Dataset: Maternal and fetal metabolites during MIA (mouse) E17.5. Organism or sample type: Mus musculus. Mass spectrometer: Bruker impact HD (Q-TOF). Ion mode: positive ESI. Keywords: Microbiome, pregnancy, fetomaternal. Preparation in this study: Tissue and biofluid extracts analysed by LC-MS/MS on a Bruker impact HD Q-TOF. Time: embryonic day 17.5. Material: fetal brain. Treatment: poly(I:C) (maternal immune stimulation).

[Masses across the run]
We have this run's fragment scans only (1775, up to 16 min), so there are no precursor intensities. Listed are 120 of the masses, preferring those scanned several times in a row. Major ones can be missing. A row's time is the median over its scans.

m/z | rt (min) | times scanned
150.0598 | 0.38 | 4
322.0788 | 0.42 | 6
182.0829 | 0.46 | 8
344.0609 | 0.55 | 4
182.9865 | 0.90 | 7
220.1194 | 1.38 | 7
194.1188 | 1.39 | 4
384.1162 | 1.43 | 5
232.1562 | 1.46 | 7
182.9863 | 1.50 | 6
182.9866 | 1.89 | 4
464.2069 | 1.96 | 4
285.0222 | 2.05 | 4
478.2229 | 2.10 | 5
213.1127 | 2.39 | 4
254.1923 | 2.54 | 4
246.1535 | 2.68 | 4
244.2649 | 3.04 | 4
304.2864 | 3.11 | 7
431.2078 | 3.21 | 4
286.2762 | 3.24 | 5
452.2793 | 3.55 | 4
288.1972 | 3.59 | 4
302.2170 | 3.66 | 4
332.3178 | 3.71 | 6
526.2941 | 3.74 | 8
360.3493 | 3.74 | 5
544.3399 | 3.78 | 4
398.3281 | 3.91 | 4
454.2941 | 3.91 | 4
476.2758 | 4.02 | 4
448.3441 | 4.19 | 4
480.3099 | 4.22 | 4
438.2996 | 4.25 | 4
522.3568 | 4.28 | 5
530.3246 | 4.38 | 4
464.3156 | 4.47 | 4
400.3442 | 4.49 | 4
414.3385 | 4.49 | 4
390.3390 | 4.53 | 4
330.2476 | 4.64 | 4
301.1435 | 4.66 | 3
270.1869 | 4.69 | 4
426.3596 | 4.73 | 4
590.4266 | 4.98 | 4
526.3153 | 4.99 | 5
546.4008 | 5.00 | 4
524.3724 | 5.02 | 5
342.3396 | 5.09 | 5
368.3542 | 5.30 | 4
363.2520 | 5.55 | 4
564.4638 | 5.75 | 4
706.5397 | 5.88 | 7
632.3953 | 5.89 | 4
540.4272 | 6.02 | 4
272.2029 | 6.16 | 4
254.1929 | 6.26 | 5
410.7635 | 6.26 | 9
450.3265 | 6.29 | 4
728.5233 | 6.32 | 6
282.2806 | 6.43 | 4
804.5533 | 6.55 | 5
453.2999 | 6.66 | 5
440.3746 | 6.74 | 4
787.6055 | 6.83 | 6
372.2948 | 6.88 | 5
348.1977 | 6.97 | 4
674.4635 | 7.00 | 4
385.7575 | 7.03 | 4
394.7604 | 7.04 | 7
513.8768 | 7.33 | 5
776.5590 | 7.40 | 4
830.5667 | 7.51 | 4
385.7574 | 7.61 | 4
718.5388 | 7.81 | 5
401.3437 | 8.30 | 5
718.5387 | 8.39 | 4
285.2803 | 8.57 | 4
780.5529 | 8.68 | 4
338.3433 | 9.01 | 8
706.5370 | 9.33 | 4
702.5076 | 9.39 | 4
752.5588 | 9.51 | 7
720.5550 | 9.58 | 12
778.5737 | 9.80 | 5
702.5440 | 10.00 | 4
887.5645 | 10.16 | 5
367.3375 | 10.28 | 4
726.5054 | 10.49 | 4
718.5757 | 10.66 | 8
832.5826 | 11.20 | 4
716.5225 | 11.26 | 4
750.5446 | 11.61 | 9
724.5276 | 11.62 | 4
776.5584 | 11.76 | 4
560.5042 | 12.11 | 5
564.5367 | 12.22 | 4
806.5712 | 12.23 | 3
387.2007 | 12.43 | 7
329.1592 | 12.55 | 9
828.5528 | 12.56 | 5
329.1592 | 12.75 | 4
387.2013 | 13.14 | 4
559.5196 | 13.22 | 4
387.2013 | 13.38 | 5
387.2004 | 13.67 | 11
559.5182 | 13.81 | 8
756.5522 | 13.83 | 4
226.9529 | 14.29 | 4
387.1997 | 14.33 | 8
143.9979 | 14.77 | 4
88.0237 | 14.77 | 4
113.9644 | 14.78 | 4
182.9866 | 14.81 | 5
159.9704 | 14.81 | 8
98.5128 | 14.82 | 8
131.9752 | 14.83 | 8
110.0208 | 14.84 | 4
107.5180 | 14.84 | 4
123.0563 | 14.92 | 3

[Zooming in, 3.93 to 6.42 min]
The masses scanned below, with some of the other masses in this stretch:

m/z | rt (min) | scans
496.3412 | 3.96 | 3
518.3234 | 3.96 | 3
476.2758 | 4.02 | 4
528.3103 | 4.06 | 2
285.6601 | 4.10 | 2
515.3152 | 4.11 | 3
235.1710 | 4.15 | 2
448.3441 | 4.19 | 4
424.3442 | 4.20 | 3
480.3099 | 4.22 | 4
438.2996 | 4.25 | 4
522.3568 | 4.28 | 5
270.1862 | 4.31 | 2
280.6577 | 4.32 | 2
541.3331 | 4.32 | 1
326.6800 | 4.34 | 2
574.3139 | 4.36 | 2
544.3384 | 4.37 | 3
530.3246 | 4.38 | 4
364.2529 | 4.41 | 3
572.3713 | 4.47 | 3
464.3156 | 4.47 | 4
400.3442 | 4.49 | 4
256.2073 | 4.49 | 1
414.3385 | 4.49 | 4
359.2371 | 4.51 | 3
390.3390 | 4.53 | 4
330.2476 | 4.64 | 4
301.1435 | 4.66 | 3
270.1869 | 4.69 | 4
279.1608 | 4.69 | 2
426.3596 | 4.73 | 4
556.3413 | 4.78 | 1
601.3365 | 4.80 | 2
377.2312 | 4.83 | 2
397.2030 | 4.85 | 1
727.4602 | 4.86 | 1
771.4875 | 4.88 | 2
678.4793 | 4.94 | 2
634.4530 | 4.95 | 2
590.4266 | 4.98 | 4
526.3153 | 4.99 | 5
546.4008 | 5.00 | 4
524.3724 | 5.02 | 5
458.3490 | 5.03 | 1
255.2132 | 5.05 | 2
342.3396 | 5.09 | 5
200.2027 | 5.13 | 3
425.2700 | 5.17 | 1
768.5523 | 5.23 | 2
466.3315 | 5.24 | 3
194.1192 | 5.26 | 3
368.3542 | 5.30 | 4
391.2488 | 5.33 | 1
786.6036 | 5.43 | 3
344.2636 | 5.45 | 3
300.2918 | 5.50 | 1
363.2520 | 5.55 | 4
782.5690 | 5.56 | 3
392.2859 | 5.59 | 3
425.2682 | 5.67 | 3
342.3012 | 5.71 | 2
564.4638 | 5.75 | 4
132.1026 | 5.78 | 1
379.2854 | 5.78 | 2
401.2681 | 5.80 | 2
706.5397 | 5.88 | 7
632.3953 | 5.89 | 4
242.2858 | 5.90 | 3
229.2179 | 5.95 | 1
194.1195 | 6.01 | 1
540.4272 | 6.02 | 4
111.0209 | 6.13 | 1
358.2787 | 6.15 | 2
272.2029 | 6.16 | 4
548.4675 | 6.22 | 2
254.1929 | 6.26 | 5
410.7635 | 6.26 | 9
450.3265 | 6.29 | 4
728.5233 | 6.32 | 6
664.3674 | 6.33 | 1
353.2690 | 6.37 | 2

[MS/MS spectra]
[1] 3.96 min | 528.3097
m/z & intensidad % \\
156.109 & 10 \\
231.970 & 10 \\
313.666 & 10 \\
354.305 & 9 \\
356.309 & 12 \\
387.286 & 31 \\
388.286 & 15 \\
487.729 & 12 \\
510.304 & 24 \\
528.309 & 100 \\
[M+H]+ of LPE 22:5, C27H46NO7P (rule-based lipid annotation).
Fragment ions: 354.305 = C21H40NO3+; 388.286 = C24H38NO3+; 510.304 = C27H45NO6P+; 528.309 = precursor

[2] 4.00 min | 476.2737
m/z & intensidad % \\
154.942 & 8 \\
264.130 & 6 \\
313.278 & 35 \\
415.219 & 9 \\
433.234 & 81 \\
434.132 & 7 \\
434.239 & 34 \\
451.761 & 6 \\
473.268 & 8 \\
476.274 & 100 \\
Tentatively the lipid LPE 16:0 (C21H44NO7P, [M+Na]+).
Fragment ions: 313.278 = C19H37O3+; 415.219 = C19H37NaO6P+; 433.234 = C19H39NaO7P+; 476.274 = precursor

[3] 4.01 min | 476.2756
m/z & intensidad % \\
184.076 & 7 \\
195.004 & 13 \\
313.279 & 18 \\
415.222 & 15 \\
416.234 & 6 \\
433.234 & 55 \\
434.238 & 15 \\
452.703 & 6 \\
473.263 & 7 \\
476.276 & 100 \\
Probably LPE 16:0, C21H44NO7P, as [M+Na]+.
Fragment ions: 195.004 = C3H9NaO6P+; 415.222 = C19H37NaO6P+; 433.234 = C19H39NaO7P+; 476.276 = precursor

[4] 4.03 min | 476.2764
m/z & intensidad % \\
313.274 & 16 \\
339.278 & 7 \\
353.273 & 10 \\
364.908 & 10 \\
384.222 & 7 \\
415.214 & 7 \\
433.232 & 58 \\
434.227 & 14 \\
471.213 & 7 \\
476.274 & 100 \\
Tentatively the lipid LPE 16:0 (C21H44NO7P, [M+Na]+).
Fragment ions: 313.274 = C19H37O3+; 433.232 = C19H39NaO7P+; 434.227 = C18H38NNaO7P+; 476.274 = precursor

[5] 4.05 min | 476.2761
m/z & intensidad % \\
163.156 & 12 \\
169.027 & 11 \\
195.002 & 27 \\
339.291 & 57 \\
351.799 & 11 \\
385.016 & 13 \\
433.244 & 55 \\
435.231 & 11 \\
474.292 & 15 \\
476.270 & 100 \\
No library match. No formula scored well. Small ions: 163.156 C6H19N4O+.

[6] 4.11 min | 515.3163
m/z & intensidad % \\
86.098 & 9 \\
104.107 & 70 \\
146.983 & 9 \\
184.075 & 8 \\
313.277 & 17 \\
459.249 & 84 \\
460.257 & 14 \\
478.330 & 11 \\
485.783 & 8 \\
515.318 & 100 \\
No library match. No formula scored well. Small ions: 104.107 C5H14NO+, 86.098 C5H12N+.

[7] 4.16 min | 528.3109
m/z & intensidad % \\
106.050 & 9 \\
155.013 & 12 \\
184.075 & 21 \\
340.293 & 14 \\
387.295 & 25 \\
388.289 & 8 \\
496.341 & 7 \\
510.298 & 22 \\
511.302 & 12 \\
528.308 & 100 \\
Ion formula probably C27H47NO7P+. Class: Glycerophospholipids.
Fragment ions: 106.050 = C3H8NO3+; 387.295 = C25H39O3+; 388.289 = C24H38NO3+; 510.298 = C27H45NO6P+; 528.308 = precursor

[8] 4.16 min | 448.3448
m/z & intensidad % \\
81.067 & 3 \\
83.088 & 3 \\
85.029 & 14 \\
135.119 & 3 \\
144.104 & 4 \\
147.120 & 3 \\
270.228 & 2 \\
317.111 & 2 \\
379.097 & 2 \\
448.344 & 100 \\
Ion formula probably C27H46NO4+.

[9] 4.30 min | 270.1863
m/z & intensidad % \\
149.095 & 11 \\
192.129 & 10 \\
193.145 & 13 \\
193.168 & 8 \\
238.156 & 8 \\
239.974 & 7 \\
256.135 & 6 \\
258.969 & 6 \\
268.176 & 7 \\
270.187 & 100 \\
Ion formula probably C18H24NO+. A better scan would help confirm this.

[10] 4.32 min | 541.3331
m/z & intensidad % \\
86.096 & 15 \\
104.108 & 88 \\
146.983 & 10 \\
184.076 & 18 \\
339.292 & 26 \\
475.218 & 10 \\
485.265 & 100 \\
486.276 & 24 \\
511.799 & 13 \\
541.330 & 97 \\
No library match. No formula scored well. Small ions: 104.108 C5H14NO+, 86.096 C5H12N+.

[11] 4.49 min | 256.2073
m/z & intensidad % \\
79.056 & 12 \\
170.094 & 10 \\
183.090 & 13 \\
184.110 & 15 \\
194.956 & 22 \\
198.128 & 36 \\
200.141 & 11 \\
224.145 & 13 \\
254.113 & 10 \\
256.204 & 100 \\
Ion formula probably C18H26N+. This ion alone may not settle the call.

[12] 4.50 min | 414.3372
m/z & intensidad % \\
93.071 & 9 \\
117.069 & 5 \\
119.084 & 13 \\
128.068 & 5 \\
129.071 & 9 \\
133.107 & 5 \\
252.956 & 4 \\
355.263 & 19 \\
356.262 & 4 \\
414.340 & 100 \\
Ion formula probably C27H44NO2+.

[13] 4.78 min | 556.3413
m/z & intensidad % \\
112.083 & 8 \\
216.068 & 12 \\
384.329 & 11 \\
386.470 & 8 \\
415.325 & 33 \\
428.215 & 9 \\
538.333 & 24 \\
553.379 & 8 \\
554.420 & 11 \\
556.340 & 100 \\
LPE 24:5, C29H50NO7P, [M+H]+; lysophosphatidylethanolamine by its class-specific fragments.
Fragment ions: 216.068 = C12H10NO3+; 384.329 = C26H42NO+; 415.325 = C27H43O3+; 538.333 = C29H49NO6P+; 556.340 = precursor

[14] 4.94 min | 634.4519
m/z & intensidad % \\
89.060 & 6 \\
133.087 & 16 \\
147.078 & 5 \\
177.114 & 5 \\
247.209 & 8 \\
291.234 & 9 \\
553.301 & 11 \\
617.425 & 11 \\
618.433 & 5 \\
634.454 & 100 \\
Ion formula C33H64NO10+; adduct and structure open. Class: Phenol ethers.
Fragment ions: 89.060 = C4H9O2+; 133.087 = C6H13O3+; 177.114 = C8H17O4+; 247.209 = C17H27O+; 291.234 = C19H31O2+; 617.425 = C33H61O10+; 634.454 = precursor

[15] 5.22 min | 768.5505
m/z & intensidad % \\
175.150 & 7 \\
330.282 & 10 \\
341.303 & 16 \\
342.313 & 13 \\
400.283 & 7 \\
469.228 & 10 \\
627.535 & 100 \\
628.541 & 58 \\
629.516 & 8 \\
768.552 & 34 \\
Probably PE 38:4, C43H78NO8P, as [M+H]+.
Fragment ions: 175.150 = C13H19+; 330.282 = C22H36NO+; 341.303 = C21H41O3+; 627.535 = C41H71O4+; 628.541 = C37H75NO4P+; 629.516 = C40H69O5+; 768.552 = precursor

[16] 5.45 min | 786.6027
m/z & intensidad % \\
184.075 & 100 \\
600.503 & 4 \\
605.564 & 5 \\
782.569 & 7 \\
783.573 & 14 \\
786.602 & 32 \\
Ion formula C44H85NO8P+; adduct and structure open. Class: Glycerophospholipids.

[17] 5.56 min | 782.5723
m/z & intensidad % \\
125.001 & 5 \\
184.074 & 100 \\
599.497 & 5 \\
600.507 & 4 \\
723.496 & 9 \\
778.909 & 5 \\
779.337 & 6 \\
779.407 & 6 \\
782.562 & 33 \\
Probably PC 36:4, C44H80NO8P, as [M+H]+.
Fragment ions: 125.001 = C2H6O4P+; 184.074 = C5H15NO4P+; 723.496 = C41H72O8P+

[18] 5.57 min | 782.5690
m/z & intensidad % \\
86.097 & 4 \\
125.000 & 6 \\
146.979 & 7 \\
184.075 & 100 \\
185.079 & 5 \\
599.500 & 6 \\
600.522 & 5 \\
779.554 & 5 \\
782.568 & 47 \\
Ion formula probably C42H82NNaO8P+. Class: Glycerophospholipids.
Fragment ions: 86.097 = C5H12N+; 782.568 = precursor

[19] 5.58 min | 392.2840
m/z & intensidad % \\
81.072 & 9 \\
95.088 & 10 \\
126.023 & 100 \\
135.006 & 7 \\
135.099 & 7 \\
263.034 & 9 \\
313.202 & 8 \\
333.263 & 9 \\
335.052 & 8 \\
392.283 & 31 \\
[M+H]+ of C20H41NO4S; probably Tau-C18:0, CCCCCCCCCCCCCCCCCC(=O)NCCS(=O)(=O)O or a near isomer. Class: Fatty Acyls.
Fragment ions: 126.023 = C2H8NO3S+; 392.283 = precursor

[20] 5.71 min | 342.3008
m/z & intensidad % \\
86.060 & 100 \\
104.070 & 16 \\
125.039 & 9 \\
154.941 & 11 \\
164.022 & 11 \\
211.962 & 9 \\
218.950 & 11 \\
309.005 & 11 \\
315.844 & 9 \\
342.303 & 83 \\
[M+H]+ of C20H39NO3; a weak lead is GABA-C16:0, CCCCCCCCCCCCCCCC(=O)NCCCC(=O)O or something close to it.
Fragment ions: 86.060 = C4H8NO+; 104.070 = C4H10NO2+; 342.303 = precursor
Ranked candidates for C20H39NO3 [M+H]+: GABA-C16:0, CCCCCCCCCCCCCCCC(=O)NCCCC(=O)O: 0.41; other: 0.59

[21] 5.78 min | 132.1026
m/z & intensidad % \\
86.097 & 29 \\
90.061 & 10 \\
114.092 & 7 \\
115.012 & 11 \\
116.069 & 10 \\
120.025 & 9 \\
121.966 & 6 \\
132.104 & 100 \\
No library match. No formula scored well. Mass differences fit H2O to 114.092, CH2O2 to 86.097. Small ions: 116.069 C5H10NO2+, 86.097 C5H12N+.

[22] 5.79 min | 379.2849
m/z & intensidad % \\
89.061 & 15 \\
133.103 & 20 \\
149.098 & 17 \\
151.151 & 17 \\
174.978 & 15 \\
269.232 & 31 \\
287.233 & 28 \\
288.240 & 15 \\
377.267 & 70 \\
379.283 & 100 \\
Ion formula probably C23H39O4+. A better scan would help confirm this.

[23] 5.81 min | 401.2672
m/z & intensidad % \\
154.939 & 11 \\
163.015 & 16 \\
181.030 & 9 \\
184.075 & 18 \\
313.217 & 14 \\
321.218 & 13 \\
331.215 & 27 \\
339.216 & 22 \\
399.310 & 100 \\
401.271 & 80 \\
Ion formula C23H38NaO4+; adduct and structure open. This ion alone may not settle the call.

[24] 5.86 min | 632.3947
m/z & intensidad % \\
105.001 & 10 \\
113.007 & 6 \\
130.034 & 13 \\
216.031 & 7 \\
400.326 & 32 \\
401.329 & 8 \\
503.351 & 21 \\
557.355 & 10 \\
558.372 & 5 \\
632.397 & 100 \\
Ion C31H58N3O8S+, likely [M+H]+ of C31H57N3O8S; structure open. Class: Carboxylic acids and derivatives.
Fragment ions: 105.001 = C3H5O2S+; 130.034 = C5H8NOS+; 557.355 = C30H53O7S+; 632.397 = precursor
Ranked candidates for C31H57N3O8S [M+H]+: CCCCCCCCCCCCCCCCCCOC(=O)CCSCC(NC(=O)CCC(N)C(=O)O)C(=O)NCC(=O)O (in silico): 0.22; other: 0.78

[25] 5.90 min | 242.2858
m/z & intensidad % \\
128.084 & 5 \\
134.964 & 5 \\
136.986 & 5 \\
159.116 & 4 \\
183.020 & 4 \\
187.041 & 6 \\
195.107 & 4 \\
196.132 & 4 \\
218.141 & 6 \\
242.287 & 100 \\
Ion formula probably C16H36N+.

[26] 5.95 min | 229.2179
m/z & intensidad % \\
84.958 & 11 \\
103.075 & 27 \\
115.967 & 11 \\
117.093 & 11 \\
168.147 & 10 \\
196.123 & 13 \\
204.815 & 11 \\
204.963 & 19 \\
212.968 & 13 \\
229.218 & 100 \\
Ion formula probably C14H29O2+. A better scan would help confirm this.

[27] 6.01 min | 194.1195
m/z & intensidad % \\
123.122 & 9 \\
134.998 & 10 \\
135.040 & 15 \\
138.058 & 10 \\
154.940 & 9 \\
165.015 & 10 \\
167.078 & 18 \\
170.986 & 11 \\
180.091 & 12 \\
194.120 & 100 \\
Ion formula C11H16NO2+; adduct and structure open. A better scan would help confirm this.

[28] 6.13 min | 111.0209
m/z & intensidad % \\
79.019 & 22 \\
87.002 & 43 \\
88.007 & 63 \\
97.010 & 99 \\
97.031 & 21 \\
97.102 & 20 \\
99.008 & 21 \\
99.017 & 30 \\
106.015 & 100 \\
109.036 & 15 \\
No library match. No formula scored well.

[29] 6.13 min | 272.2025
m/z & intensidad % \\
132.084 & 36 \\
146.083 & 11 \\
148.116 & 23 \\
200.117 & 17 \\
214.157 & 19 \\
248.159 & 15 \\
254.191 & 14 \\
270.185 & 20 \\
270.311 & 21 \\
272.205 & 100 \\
Ion formula probably C18H26NO+. A better scan would help confirm this.

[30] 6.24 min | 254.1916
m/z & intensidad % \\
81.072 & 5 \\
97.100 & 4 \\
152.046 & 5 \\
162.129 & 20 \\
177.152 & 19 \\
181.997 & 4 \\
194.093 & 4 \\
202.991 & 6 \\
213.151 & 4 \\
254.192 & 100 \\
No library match. No formula scored well. Small ions: 97.100 C7H13+, 81.072 C6H9+.

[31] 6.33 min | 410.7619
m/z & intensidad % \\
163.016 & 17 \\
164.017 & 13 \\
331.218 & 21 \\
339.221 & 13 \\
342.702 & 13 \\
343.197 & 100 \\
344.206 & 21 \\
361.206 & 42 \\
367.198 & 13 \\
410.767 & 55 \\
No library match. No formula scored well. Mass differences fit C5H8 to 342.702.

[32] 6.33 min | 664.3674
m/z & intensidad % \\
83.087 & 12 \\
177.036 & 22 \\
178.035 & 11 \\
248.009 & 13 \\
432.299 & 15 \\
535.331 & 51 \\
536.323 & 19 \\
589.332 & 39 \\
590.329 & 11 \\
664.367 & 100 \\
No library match. No formula scored well. Mass differences fit C2H5NO2 to 589.332. Small ions: 83.087 C6H11+.

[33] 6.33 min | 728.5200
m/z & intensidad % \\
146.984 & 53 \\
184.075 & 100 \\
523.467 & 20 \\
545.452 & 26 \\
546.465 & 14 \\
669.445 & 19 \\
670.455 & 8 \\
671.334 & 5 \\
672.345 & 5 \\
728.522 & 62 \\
Ion formula probably C38H76NNaO8P+. Class: Glycerophospholipids.
Fragment ions: 669.445 = C35H67NaO8P+; 728.522 = precursor

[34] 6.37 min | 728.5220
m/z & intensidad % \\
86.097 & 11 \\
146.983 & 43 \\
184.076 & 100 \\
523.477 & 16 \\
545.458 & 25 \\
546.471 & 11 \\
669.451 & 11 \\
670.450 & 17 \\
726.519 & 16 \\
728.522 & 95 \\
Ion formula probably C38H76NNaO8P+. Class: Glycerophospholipids.
Fragment ions: 86.097 = C5H12N+; 669.451 = C35H67NaO8P+; 670.450 = C34H66NNaO8P+; 728.522 = precursor

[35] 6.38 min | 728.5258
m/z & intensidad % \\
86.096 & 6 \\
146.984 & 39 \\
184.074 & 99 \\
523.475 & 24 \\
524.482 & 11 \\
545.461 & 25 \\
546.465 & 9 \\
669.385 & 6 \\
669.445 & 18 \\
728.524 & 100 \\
Ion formula probably C38H76NNaO8P+. Class: Glycerophospholipids.
Fragment ions: 86.096 = C5H12N+; 669.445 = C35H67NaO8P+; 728.524 = precursor

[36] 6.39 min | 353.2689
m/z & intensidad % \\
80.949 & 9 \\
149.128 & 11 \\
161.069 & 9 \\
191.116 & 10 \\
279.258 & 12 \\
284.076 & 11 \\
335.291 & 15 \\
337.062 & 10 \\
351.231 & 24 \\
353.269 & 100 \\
Ion formula C21H37O4+; adduct and structure open. A better scan would help confirm this.

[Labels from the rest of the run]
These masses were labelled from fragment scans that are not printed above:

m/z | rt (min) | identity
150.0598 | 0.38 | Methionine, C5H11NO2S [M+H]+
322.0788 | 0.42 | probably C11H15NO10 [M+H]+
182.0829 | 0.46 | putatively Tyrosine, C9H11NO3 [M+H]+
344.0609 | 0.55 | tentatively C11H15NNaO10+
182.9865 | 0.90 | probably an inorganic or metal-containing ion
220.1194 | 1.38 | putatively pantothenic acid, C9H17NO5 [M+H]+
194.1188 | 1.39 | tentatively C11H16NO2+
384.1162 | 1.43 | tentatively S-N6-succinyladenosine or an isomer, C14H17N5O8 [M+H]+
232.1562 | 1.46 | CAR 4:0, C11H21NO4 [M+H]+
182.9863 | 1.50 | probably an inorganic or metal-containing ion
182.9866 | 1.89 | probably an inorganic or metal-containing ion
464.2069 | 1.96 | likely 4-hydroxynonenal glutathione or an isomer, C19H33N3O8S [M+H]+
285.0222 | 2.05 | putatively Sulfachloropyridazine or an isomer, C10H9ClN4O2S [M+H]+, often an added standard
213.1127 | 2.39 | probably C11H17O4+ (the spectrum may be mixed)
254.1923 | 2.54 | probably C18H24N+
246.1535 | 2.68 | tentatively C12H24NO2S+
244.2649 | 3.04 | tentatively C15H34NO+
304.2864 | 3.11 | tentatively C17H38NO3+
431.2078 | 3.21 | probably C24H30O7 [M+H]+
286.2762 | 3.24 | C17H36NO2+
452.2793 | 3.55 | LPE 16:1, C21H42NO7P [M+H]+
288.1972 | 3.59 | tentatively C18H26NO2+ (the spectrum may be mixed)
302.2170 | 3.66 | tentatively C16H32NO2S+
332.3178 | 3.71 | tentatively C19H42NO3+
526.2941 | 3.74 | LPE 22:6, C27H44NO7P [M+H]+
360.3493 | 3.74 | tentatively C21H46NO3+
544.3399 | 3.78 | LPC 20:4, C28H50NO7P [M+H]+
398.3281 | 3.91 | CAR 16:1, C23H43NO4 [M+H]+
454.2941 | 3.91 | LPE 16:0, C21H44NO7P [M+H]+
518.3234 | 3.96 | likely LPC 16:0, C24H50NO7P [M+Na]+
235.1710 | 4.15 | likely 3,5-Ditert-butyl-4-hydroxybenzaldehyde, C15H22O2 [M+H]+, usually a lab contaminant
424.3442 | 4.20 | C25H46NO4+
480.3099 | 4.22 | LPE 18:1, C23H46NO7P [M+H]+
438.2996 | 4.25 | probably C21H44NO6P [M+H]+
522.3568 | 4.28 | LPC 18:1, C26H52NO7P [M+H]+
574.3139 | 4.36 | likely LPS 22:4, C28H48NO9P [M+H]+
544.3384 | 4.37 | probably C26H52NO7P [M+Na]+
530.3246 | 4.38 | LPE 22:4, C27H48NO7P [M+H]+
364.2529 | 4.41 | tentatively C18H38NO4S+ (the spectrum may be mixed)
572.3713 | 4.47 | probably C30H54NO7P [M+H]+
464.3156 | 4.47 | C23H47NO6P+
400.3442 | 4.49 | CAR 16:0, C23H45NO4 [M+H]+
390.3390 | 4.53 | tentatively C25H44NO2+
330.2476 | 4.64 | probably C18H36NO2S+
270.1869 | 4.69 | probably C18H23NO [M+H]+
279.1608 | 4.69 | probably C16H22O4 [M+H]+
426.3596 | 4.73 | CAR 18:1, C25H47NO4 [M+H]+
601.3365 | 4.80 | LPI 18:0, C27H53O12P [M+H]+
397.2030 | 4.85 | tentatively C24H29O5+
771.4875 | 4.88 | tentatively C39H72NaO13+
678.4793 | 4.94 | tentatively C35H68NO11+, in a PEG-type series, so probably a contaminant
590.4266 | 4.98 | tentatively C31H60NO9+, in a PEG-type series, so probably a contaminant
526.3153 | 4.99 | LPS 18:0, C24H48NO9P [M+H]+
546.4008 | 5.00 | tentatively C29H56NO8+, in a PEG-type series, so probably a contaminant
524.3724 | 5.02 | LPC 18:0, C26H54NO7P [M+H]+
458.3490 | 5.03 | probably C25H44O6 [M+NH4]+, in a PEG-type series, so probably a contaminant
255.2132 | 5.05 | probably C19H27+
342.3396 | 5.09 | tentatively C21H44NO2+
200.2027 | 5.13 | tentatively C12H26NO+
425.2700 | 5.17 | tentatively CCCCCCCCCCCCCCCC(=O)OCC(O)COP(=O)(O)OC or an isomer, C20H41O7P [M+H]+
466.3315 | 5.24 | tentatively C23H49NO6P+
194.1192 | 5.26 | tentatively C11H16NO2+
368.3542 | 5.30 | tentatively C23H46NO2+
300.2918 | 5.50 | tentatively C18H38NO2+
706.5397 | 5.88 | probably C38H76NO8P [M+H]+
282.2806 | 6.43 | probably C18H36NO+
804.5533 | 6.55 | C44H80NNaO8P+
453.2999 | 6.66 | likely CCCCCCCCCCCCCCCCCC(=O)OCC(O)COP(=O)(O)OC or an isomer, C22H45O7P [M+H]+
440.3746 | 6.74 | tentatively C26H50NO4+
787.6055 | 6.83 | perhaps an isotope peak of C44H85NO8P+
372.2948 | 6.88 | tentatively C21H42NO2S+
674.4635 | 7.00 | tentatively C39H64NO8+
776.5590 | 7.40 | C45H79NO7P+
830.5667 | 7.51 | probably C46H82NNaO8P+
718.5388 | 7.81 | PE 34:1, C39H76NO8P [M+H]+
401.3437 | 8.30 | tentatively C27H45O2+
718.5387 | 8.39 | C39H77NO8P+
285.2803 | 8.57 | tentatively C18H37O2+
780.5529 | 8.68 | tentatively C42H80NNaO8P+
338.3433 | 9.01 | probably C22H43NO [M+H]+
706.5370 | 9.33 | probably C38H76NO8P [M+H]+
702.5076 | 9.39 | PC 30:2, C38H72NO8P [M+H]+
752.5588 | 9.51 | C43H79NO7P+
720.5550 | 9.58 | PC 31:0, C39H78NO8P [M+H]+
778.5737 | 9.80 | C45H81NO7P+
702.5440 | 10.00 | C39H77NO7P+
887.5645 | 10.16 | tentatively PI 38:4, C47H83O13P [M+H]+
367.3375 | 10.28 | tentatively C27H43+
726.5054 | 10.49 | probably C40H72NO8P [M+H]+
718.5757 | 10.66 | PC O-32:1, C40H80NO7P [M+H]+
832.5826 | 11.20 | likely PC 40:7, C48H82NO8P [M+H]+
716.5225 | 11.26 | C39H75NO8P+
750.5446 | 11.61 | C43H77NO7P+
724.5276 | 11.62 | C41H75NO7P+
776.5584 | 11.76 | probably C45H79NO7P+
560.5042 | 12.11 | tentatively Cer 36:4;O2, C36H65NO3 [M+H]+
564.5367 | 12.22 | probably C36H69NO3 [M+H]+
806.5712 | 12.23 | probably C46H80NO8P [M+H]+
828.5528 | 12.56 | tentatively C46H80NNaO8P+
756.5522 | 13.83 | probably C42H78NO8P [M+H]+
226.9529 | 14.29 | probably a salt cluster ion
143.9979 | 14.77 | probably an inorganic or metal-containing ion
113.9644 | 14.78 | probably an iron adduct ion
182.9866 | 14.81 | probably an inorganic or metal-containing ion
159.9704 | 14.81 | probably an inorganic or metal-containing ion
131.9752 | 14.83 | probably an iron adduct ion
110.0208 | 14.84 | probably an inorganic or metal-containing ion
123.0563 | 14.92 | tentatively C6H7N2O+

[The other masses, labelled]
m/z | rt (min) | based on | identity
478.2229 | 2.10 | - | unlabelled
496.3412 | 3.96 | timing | probably [M+H]+ of the molecule that gives 518.3234 (likely LPC 16:0)
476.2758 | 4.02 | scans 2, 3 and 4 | likely LPE 16:0, C21H44NO7P [M+Na]+
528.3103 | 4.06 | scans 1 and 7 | LPE 22:5, C27H46NO7P [M+H]+
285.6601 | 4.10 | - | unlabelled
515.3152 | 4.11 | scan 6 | unlabelled
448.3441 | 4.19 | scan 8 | tentatively C27H46NO4+
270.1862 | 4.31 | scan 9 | tentatively C18H24NO+
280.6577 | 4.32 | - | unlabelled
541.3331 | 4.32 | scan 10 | unlabelled
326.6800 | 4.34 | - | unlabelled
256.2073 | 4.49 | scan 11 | tentatively C18H26N+
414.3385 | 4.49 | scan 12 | tentatively C27H44NO2+
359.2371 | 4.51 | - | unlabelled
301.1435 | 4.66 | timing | probably [M+Na]+ of the molecule that gives 279.1608 (C16H22O4)
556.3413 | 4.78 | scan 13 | LPE 24:5, C29H50NO7P [M+H]+
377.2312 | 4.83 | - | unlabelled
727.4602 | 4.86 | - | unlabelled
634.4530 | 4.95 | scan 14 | C33H64NO10+, in a PEG-type series, so probably a contaminant
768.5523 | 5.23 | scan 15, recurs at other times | likely PE 38:4, C43H78NO8P [M+H]+ (perhaps background, or a peak's tail)
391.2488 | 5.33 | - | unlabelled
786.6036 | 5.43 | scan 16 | C44H85NO8P+
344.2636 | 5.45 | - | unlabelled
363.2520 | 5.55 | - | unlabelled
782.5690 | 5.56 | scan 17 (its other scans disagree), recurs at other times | likely PC 36:4, C44H80NO8P [M+H]+ (perhaps background, or a peak's tail)
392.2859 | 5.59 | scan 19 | likely Tau-C18:0 or an isomer, C20H41NO4S [M+H]+
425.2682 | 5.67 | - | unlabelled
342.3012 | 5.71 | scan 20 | tentatively GABA-C16:0 or an isomer, C20H39NO3 [M+H]+
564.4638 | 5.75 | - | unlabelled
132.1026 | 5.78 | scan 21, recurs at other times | unlabelled (perhaps background, or a peak's tail)
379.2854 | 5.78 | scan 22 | tentatively C23H39O4+
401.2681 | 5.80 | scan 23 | probably C23H38NaO4+
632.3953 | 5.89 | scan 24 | probably C31H57N3O8S [M+H]+
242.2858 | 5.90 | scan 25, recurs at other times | tentatively C16H36N+ (perhaps background, or a peak's tail)
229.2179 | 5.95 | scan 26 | tentatively C14H29O2+
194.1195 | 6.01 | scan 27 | probably C11H16NO2+
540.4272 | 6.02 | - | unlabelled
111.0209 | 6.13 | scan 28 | unlabelled
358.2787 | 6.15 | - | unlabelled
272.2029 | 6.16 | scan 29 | tentatively C18H26NO+
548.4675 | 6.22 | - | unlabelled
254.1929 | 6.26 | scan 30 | unlabelled
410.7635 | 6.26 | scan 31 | unlabelled
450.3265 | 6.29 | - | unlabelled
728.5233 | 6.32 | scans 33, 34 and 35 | tentatively C38H76NNaO8P+
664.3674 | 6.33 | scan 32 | unlabelled
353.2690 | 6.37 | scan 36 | probably C21H37O4+
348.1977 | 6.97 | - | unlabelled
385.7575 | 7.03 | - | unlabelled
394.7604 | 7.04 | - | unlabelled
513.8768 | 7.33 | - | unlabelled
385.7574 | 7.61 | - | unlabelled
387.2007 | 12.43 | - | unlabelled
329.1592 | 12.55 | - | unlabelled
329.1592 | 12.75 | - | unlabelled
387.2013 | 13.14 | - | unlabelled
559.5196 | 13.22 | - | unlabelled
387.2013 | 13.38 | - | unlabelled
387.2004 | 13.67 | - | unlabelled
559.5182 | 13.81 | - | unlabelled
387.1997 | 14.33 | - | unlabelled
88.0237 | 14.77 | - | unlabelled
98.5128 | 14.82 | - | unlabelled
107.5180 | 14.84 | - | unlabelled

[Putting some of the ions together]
- At 3.96 min, 2 masses probably come from one molecule, likely LPC 16:0 (C24H50NO7P): 518.3234 [M+Na]+ and 496.3412 [M+H]+.
- At 4.69 min, 2 masses probably come from one molecule, C16H22O4: 279.1608 [M+H]+ and 301.1435 [M+Na]+.